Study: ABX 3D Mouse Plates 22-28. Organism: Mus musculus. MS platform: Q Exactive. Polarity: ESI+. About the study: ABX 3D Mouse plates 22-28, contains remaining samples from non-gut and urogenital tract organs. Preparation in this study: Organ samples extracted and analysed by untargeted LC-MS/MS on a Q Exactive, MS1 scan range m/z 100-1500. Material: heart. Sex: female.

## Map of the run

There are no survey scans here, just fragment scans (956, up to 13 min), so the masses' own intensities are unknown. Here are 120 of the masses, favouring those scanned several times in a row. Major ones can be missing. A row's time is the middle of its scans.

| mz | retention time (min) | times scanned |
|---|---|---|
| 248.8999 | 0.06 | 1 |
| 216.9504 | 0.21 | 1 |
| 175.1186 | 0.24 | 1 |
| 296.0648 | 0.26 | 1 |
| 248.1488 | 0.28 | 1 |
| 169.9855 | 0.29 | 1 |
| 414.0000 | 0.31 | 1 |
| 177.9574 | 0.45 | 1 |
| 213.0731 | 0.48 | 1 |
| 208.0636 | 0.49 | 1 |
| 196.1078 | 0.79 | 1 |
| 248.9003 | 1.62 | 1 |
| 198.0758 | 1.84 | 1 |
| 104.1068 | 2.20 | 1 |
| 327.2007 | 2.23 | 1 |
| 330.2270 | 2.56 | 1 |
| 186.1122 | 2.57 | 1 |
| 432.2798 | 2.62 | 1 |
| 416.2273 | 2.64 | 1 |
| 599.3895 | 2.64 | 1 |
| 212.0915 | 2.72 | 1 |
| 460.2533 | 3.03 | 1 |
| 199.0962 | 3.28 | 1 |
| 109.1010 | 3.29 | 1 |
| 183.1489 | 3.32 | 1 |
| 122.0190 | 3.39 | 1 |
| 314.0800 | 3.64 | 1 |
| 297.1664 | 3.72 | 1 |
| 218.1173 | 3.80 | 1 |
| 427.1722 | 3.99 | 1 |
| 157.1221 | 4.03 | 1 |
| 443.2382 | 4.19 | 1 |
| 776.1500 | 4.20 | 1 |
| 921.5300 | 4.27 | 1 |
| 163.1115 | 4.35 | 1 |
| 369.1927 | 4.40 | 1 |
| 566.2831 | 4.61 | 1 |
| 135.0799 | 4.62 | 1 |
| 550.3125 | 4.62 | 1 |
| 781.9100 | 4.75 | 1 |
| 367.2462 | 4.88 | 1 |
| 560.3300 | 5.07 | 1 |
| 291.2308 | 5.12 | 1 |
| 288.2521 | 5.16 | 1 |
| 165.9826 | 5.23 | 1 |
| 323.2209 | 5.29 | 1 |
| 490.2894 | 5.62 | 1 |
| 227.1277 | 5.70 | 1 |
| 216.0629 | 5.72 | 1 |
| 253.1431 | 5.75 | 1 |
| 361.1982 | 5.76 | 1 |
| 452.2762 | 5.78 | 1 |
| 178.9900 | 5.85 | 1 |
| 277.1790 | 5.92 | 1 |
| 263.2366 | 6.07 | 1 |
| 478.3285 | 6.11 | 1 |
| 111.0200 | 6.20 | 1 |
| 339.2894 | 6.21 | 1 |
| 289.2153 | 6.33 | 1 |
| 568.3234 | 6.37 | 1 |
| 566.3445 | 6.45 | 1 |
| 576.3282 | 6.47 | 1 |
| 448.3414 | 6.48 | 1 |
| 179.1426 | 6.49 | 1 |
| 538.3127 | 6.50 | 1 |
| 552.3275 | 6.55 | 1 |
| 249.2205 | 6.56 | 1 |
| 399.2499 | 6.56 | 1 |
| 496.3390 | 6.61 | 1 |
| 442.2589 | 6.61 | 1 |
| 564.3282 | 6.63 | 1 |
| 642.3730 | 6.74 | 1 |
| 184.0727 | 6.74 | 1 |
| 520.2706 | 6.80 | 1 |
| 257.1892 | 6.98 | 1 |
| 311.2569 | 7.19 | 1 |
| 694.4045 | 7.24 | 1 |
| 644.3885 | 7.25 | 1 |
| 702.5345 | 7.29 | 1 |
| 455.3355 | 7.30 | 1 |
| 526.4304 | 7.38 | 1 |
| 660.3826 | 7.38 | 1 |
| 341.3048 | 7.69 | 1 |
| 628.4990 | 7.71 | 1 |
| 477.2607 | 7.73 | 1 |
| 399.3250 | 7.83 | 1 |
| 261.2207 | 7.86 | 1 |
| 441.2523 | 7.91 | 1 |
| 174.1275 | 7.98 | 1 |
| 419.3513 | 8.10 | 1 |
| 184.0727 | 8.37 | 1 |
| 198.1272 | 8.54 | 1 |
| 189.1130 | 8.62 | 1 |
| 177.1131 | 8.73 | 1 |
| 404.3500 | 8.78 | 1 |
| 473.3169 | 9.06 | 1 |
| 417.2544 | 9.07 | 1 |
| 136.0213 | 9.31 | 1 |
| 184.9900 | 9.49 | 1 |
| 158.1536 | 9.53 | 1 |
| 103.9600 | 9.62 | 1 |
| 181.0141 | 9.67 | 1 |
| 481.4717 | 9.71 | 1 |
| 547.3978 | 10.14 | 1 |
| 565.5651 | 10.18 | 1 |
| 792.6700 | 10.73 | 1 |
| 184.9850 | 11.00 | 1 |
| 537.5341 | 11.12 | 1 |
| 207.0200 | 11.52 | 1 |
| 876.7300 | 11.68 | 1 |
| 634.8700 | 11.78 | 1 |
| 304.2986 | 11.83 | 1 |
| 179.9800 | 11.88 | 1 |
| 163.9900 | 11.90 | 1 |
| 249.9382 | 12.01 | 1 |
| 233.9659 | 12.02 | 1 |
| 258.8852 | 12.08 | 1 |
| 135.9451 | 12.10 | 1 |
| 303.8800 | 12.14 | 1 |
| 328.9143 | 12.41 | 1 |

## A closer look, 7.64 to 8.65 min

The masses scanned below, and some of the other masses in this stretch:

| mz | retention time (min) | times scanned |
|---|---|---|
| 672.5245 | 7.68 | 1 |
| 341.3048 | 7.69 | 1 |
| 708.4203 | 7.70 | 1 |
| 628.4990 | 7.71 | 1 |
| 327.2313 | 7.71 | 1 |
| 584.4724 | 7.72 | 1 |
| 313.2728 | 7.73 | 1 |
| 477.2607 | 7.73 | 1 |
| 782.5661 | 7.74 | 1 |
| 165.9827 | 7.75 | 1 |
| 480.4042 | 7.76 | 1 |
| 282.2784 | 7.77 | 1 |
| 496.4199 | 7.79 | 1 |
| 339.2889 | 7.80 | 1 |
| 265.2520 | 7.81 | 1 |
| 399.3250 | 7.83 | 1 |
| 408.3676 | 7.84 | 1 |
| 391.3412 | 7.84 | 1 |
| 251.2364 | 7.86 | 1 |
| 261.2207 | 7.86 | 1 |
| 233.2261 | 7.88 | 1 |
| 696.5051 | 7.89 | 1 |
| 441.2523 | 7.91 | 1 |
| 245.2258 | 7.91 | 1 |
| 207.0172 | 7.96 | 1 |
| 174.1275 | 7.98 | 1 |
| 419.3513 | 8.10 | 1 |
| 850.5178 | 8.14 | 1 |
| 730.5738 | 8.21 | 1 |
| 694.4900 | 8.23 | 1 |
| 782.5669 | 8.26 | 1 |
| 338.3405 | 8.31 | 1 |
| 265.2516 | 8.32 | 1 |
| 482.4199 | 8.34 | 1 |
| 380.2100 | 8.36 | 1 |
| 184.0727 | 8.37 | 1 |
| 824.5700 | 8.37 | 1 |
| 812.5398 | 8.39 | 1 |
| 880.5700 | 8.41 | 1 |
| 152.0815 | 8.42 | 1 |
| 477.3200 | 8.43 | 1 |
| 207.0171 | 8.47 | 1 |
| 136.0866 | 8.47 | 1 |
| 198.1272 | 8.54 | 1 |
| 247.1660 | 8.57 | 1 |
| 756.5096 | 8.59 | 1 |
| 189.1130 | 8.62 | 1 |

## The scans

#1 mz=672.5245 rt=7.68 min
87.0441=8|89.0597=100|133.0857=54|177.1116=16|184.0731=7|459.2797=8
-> Ion C34H74NO11+, likely [M+NH4]+ of C34H70O11; structure open. Class: Organooxygen compounds.
Ranked candidates for C34H70O11 [M+NH4]+:
28% CCCCCCCCCCCCCCOCCOCCOCCOCCOCCOCCOCCOCCOCCOCCO
5% CCCCCCCCCCCCC(C)OCCOCCOCCOCCOCCOCCOCCOCCOCCOCCO (in silico)
67% none of these
Fragment ions:
459.2797: C20H43O11+
177.1116: C8H17O4+
133.0857: C6H13O3+
89.0597: C4H9O2+
87.0441: C4H7O2+

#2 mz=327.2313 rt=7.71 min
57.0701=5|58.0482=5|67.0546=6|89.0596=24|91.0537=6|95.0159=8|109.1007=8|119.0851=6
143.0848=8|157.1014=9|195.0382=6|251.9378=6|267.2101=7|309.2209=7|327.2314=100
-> The ion is C22H31O2+.
Ranked candidates:
19% C#CC1(OC(C)=O)CCC2C3CCC4CC=CCC4C3CCC21C as [M+H]+
6% CC(=O)OC1C=C2C=CC3C(CCC4(C)C3CCC4(C)O)C2(C)CC1 as [M+H-H2O]+
75% none of these
Fragment ions:
327.2314: precursor
309.2209: C22H29O+
267.2101: C20H27+
157.1014: C12H13+
143.0848: C11H11+
119.0851: C9H11+
109.1007: C8H13+
91.0537: C7H7+
67.0546: C5H7+
57.0701: C4H9+

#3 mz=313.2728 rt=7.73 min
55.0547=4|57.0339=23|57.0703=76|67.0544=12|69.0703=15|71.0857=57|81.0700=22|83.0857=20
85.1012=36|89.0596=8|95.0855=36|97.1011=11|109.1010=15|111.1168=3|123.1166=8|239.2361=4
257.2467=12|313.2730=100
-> The ion is C19H37O3+. Class: Glycerolipids.
Fragment ions:
313.2730: precursor
257.2467: C16H33O2+
239.2361: C16H31O+
123.1166: C9H15+
111.1168: C8H15+
109.1010: C8H13+
97.1011: C7H13+
95.0855: C7H11+
85.1012: C6H13+
83.0857: C6H11+
81.0700: C6H9+
71.0857: C5H11+
69.0703: C5H9+
67.0544: C5H7+
57.0703: C4H9+
57.0339: C3H5O+
55.0547: C4H7+

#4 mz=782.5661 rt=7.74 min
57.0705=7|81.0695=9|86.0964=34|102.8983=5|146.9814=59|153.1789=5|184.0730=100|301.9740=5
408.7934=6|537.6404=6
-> The ion is C42H82NNaO8P+. Class: Glycerophospholipids.
Fragment ions:
146.9814: C2H5NaO4P+
86.0964: C5H12N+
81.0695: C6H9+
57.0705: C4H9+

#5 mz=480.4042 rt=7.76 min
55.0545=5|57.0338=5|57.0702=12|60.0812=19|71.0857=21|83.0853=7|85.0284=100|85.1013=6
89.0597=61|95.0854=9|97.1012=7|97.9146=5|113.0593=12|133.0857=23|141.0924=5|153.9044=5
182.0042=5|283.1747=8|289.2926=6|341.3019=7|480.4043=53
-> The ion is C29H54NO4+. Class: Fatty Acyls.
Fragment ions:
480.4043: precursor
113.0593: C6H9O2+
97.1012: C7H13+
95.0854: C7H11+
85.1013: C6H13+
85.0284: C4H5O2+
83.0853: C6H11+
71.0857: C5H11+
60.0812: C3H10N+
57.0702: C4H9+
57.0338: C3H5O+
55.0545: C4H7+

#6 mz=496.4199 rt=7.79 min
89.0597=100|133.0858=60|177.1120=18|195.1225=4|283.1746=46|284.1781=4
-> Ion C26H58NO7+, likely [M+NH4]+ of C26H54O7; structure open. Class: Organooxygen compounds.
Fragment ions:
283.1746: C12H27O7+
195.1225: C8H19O5+

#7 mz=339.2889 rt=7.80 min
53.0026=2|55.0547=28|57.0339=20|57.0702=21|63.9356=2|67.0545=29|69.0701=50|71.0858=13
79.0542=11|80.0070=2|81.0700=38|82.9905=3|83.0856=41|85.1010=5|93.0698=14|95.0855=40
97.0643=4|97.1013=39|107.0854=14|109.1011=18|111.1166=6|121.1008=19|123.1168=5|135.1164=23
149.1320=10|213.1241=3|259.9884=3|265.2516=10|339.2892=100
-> Ion C21H39O3+, likely [M+H-H2O]+ of C21H40O4; structure open.
Fragment ions:
339.2892: precursor
265.2516: C18H33O+
149.1320: C11H17+
135.1164: C10H15+
123.1168: C9H15+
121.1008: C9H13+
111.1166: C8H15+
109.1011: C8H13+
107.0854: C8H11+
97.1013: C7H13+
97.0643: C6H9O+
95.0855: C7H11+
93.0698: C7H9+
85.1010: C6H13+
83.0856: C6H11+
81.0700: C6H9+
79.0542: C6H7+
71.0858: C5H11+
69.0701: C5H9+
67.0545: C5H7+
57.0702: C4H9+
57.0339: C3H5O+
55.0547: C4H7+
53.0026: C3HO+

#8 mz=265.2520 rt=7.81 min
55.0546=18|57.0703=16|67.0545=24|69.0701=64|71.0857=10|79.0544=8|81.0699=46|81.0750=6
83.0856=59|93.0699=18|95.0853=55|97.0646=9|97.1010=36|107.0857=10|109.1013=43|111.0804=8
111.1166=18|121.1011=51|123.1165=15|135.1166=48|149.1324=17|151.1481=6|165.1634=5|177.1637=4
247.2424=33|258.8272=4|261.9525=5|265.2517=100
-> The ion is C18H33O+. Class: Fatty Acyls.
Fragment ions:
265.2517: precursor
247.2424: C18H31+
177.1637: C13H21+
165.1634: C12H21+
151.1481: C11H19+
149.1324: C11H17+
135.1166: C10H15+
123.1165: C9H15+
121.1011: C9H13+
111.1166: C8H15+
111.0804: C7H11O+
109.1013: C8H13+
107.0857: C8H11+
97.1010: C7H13+
97.0646: C6H9O+
95.0853: C7H11+
93.0699: C7H9+
83.0856: C6H11+
81.0699: C6H9+
79.0544: C6H7+
71.0857: C5H11+
69.0701: C5H9+
67.0545: C5H7+
57.0703: C4H9+
55.0546: C4H7+

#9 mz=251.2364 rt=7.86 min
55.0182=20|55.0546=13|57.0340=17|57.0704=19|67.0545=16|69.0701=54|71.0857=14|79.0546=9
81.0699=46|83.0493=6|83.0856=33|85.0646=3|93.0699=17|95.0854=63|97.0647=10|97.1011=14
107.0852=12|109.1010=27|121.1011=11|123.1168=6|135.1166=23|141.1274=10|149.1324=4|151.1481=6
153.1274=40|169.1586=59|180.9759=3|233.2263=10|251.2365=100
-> The ion is C17H31O+. Class: Organooxygen compounds.
Fragment ions:
251.2365: precursor
233.2263: C17H29+
169.1586: C11H21O+
153.1274: C10H17O+
151.1481: C11H19+
149.1324: C11H17+
141.1274: C9H17O+
135.1166: C10H15+
123.1168: C9H15+
121.1011: C9H13+
109.1010: C8H13+
107.0852: C8H11+
97.1011: C7H13+
97.0647: C6H9O+
95.0854: C7H11+
93.0699: C7H9+
85.0646: C5H9O+
83.0856: C6H11+
83.0493: C5H7O+
81.0699: C6H9+
79.0546: C6H7+
71.0857: C5H11+
69.0701: C5H9+
67.0545: C5H7+
57.0704: C4H9+
57.0340: C3H5O+
55.0546: C4H7+
55.0182: C3H3O+

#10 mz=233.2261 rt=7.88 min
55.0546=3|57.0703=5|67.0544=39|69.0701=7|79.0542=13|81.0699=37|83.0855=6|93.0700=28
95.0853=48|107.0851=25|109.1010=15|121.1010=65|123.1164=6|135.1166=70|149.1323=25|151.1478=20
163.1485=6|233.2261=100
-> The ion is C17H29+.
Fragment ions:
233.2261: precursor
163.1485: C12H19+
151.1478: C11H19+
149.1323: C11H17+
135.1166: C10H15+
123.1164: C9H15+
121.1010: C9H13+
109.1010: C8H13+
107.0851: C8H11+
95.0853: C7H11+
93.0700: C7H9+
83.0855: C6H11+
81.0699: C6H9+
79.0542: C6H7+
69.0701: C5H9+
67.0544: C5H7+
57.0703: C4H9+
55.0546: C4H7+

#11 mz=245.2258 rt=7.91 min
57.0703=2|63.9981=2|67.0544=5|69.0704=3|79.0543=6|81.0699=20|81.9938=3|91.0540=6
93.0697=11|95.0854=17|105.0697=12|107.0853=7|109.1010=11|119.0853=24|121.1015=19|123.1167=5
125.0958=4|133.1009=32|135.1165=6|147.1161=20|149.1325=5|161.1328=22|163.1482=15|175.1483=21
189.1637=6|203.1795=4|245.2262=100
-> The ion is C18H29+.
Fragment ions:
245.2262: precursor
203.1795: C15H23+
189.1637: C14H21+
175.1483: C13H19+
163.1482: C12H19+
161.1328: C12H17+
149.1325: C11H17+
147.1161: C11H15+
135.1165: C10H15+
133.1009: C10H13+
123.1167: C9H15+
121.1015: C9H13+
119.0853: C9H11+
109.1010: C8H13+
107.0853: C8H11+
105.0697: C8H9+
95.0854: C7H11+
93.0697: C7H9+
91.0540: C7H7+
81.0699: C6H9+
79.0543: C6H7+
69.0704: C5H9+
67.0544: C5H7+
57.0703: C4H9+

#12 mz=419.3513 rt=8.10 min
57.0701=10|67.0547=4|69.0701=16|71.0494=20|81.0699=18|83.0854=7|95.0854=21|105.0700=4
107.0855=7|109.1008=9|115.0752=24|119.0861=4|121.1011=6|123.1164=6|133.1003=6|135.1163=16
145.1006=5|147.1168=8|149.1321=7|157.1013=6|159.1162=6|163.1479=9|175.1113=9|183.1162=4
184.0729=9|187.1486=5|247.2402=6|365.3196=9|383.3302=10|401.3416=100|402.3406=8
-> The ion is C27H47O3+. Class: Steroids and steroid derivatives.
Fragment ions:
401.3416: C27H45O2+
383.3302: C27H43O+
365.3196: C27H41+
187.1486: C14H19+
183.1162: C14H15+
175.1113: C12H15O+
163.1479: C12H19+
159.1162: C12H15+
157.1013: C12H13+
149.1321: C11H17+
147.1168: C11H15+
145.1006: C11H13+
135.1163: C10H15+
133.1003: C10H13+
123.1164: C9H15+
121.1011: C9H13+
119.0861: C9H11+
115.0752: C6H11O2+
109.1008: C8H13+
107.0855: C8H11+
105.0700: C8H9+
95.0854: C7H11+
83.0854: C6H11+
81.0699: C6H9+
71.0494: C4H7O+
69.0701: C5H9+
67.0547: C5H7+
57.0701: C4H9+

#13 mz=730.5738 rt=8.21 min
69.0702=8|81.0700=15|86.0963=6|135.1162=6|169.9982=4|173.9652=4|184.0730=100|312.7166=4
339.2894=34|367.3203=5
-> The ion is C41H81NO7P+. Class: Glycerophospholipids.
Fragment ions:
367.3203: C23H43O3+
339.2894: C21H39O3+
184.0730: C5H15NO4P+
135.1162: C10H15+
86.0963: C5H12N+
81.0700: C6H9+
69.0702: C5H9+

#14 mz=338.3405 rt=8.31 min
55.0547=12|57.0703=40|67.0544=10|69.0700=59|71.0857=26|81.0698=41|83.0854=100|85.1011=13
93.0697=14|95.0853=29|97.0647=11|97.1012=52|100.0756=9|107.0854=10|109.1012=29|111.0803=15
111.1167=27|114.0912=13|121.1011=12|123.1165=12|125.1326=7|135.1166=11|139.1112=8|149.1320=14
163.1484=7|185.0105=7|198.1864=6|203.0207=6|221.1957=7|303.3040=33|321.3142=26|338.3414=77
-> [M+H]+ of FA 22:1 amide, C22H43NO; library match, given at the level the spectrum supports.
Fragment ions:
338.3414: precursor
321.3142: C22H41O+
303.3040: C22H39+
163.1484: C12H19+
149.1320: C11H17+
139.1112: C9H15O+
135.1166: C10H15+
125.1326: C9H17+
123.1165: C9H15+
121.1011: C9H13+
114.0912: C6H12NO+
111.1167: C8H15+
111.0803: C7H11O+
109.1012: C8H13+
107.0854: C8H11+
100.0756: C5H10NO+
97.1012: C7H13+
97.0647: C6H9O+
95.0853: C7H11+
93.0697: C7H9+
85.1011: C6H13+
83.0854: C6H11+
81.0698: C6H9+
71.0857: C5H11+
69.0700: C5H9+
67.0544: C5H7+
57.0703: C4H9+
55.0547: C4H7+

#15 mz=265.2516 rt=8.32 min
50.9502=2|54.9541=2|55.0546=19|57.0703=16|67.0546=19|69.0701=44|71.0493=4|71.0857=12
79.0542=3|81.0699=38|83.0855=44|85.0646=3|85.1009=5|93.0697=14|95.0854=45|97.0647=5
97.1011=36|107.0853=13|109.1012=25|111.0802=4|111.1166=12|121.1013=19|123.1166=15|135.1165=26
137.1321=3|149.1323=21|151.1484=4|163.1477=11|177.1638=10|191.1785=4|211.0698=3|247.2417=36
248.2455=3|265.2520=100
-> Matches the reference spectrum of FA 18:1: C18H34O2, ion [M+H-H2O]+.
Fragment ions:
265.2520: precursor
247.2417: C18H31+
191.1785: C14H23+
177.1638: C13H21+
163.1477: C12H19+
151.1484: C11H19+
149.1323: C11H17+
137.1321: C10H17+
135.1165: C10H15+
123.1166: C9H15+
121.1013: C9H13+
111.1166: C8H15+
111.0802: C7H11O+
109.1012: C8H13+
107.0853: C8H11+
97.1011: C7H13+
97.0647: C6H9O+
95.0854: C7H11+
93.0697: C7H9+
85.1009: C6H13+
85.0646: C5H9O+
83.0855: C6H11+
81.0699: C6H9+
79.0542: C6H7+
71.0857: C5H11+
71.0493: C4H7O+
69.0701: C5H9+
67.0546: C5H7+
57.0703: C4H9+
55.0546: C4H7+

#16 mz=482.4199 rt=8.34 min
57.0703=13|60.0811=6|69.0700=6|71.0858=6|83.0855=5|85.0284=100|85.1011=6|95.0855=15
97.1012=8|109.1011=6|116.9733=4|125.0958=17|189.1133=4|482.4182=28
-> The ion is C29H56NO4+. Class: Fatty Acyls.
Fragment ions:
482.4182: precursor
125.0958: C8H13O+
109.1011: C8H13+
97.1012: C7H13+
95.0855: C7H11+
85.1011: C6H13+
85.0284: C4H5O2+
83.0855: C6H11+
71.0858: C5H11+
69.0700: C5H9+
60.0811: C3H10N+
57.0703: C4H9+

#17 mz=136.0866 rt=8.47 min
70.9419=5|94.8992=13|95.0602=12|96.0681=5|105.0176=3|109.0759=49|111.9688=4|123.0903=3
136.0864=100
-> The ion is C7H10N3+.
Fragment ions:
136.0864: precursor
109.0759: C6H9N2+
95.0602: C5H7N2+

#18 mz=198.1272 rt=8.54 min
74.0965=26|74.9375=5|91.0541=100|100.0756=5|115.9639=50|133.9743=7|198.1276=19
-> The ion is C14H16N+. Class: Benzene and substituted derivatives.
Fragment ions:
198.1276: precursor
91.0541: C7H7+

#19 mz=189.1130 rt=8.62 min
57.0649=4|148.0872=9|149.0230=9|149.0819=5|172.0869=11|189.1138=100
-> The ion is C10H13N4+.
Fragment ions:
189.1138: precursor
172.0869: C10H10N3+
149.0819: C7H9N4+
148.0872: C8H10N3+

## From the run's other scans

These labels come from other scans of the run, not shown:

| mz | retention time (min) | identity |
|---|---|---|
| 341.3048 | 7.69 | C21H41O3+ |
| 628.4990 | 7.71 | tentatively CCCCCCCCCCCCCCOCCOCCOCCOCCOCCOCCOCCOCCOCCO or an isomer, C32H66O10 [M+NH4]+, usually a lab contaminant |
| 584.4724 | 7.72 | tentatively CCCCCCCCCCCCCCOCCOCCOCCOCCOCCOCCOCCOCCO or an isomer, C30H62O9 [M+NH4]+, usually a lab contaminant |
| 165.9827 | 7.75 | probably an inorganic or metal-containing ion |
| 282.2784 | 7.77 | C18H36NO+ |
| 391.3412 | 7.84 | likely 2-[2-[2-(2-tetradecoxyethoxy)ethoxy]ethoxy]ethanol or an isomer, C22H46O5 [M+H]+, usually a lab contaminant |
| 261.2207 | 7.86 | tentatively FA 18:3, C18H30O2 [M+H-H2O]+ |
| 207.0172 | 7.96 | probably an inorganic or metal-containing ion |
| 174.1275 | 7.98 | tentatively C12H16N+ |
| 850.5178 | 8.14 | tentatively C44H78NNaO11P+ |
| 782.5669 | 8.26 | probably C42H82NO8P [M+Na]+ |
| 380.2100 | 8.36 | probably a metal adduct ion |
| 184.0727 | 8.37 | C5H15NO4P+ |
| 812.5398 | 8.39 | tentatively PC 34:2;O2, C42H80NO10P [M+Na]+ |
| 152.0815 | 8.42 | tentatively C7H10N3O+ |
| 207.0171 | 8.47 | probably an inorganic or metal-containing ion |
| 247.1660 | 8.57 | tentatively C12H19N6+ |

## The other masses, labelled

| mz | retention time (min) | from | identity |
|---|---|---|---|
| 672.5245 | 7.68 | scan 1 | probably C34H70O11 [M+NH4]+, in a PEG-type series, so probably a contaminant |
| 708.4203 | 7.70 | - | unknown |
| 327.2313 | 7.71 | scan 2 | C22H31O2+ |
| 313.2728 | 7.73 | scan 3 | C19H37O3+ |
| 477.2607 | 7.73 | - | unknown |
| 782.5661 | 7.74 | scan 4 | C42H82NNaO8P+ |
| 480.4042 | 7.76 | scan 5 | C29H54NO4+ |
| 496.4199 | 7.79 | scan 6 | probably C26H54O7 [M+NH4]+, in a PEG-type series, so probably a contaminant |
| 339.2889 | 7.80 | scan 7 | probably C21H40O4 [M+H-H2O]+ |
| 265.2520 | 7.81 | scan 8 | C18H33O+ |
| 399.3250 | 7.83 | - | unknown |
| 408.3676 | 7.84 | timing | probably [M+NH4]+ of the molecule that gives 391.3412 (C22H46O5), usually a lab contaminant |
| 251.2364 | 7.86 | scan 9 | C17H31O+ |
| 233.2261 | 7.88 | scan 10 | C17H29+ |
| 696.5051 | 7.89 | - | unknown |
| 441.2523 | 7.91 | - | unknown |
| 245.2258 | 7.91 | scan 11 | C18H29+ |
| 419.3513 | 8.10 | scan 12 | C27H47O3+ |
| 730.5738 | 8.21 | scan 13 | C41H81NO7P+ |
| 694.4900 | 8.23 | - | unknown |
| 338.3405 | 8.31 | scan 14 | putatively FA 22:1 amide, C22H43NO [M+H]+, usually a lab contaminant |
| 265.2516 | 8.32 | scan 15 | putatively FA 18:1, C18H34O2 [M+H-H2O]+ |
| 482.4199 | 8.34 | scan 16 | C29H56NO4+ |
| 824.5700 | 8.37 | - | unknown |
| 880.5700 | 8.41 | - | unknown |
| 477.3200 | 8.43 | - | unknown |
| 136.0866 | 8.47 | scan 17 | C7H10N3+ |
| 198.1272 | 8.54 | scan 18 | C14H16N+ |
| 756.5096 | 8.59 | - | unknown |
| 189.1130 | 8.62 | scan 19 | C10H13N4+ |

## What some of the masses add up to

- At 7.84 min, 2 masses probably come from one molecule, likely 2-[2-[2-(2-tetradecoxyethoxy)ethoxy]ethoxy]ethanol or an isomer (C22H46O5), usually a lab contaminant: 391.3412 [M+H]+ and 408.3676 [M+NH4]+.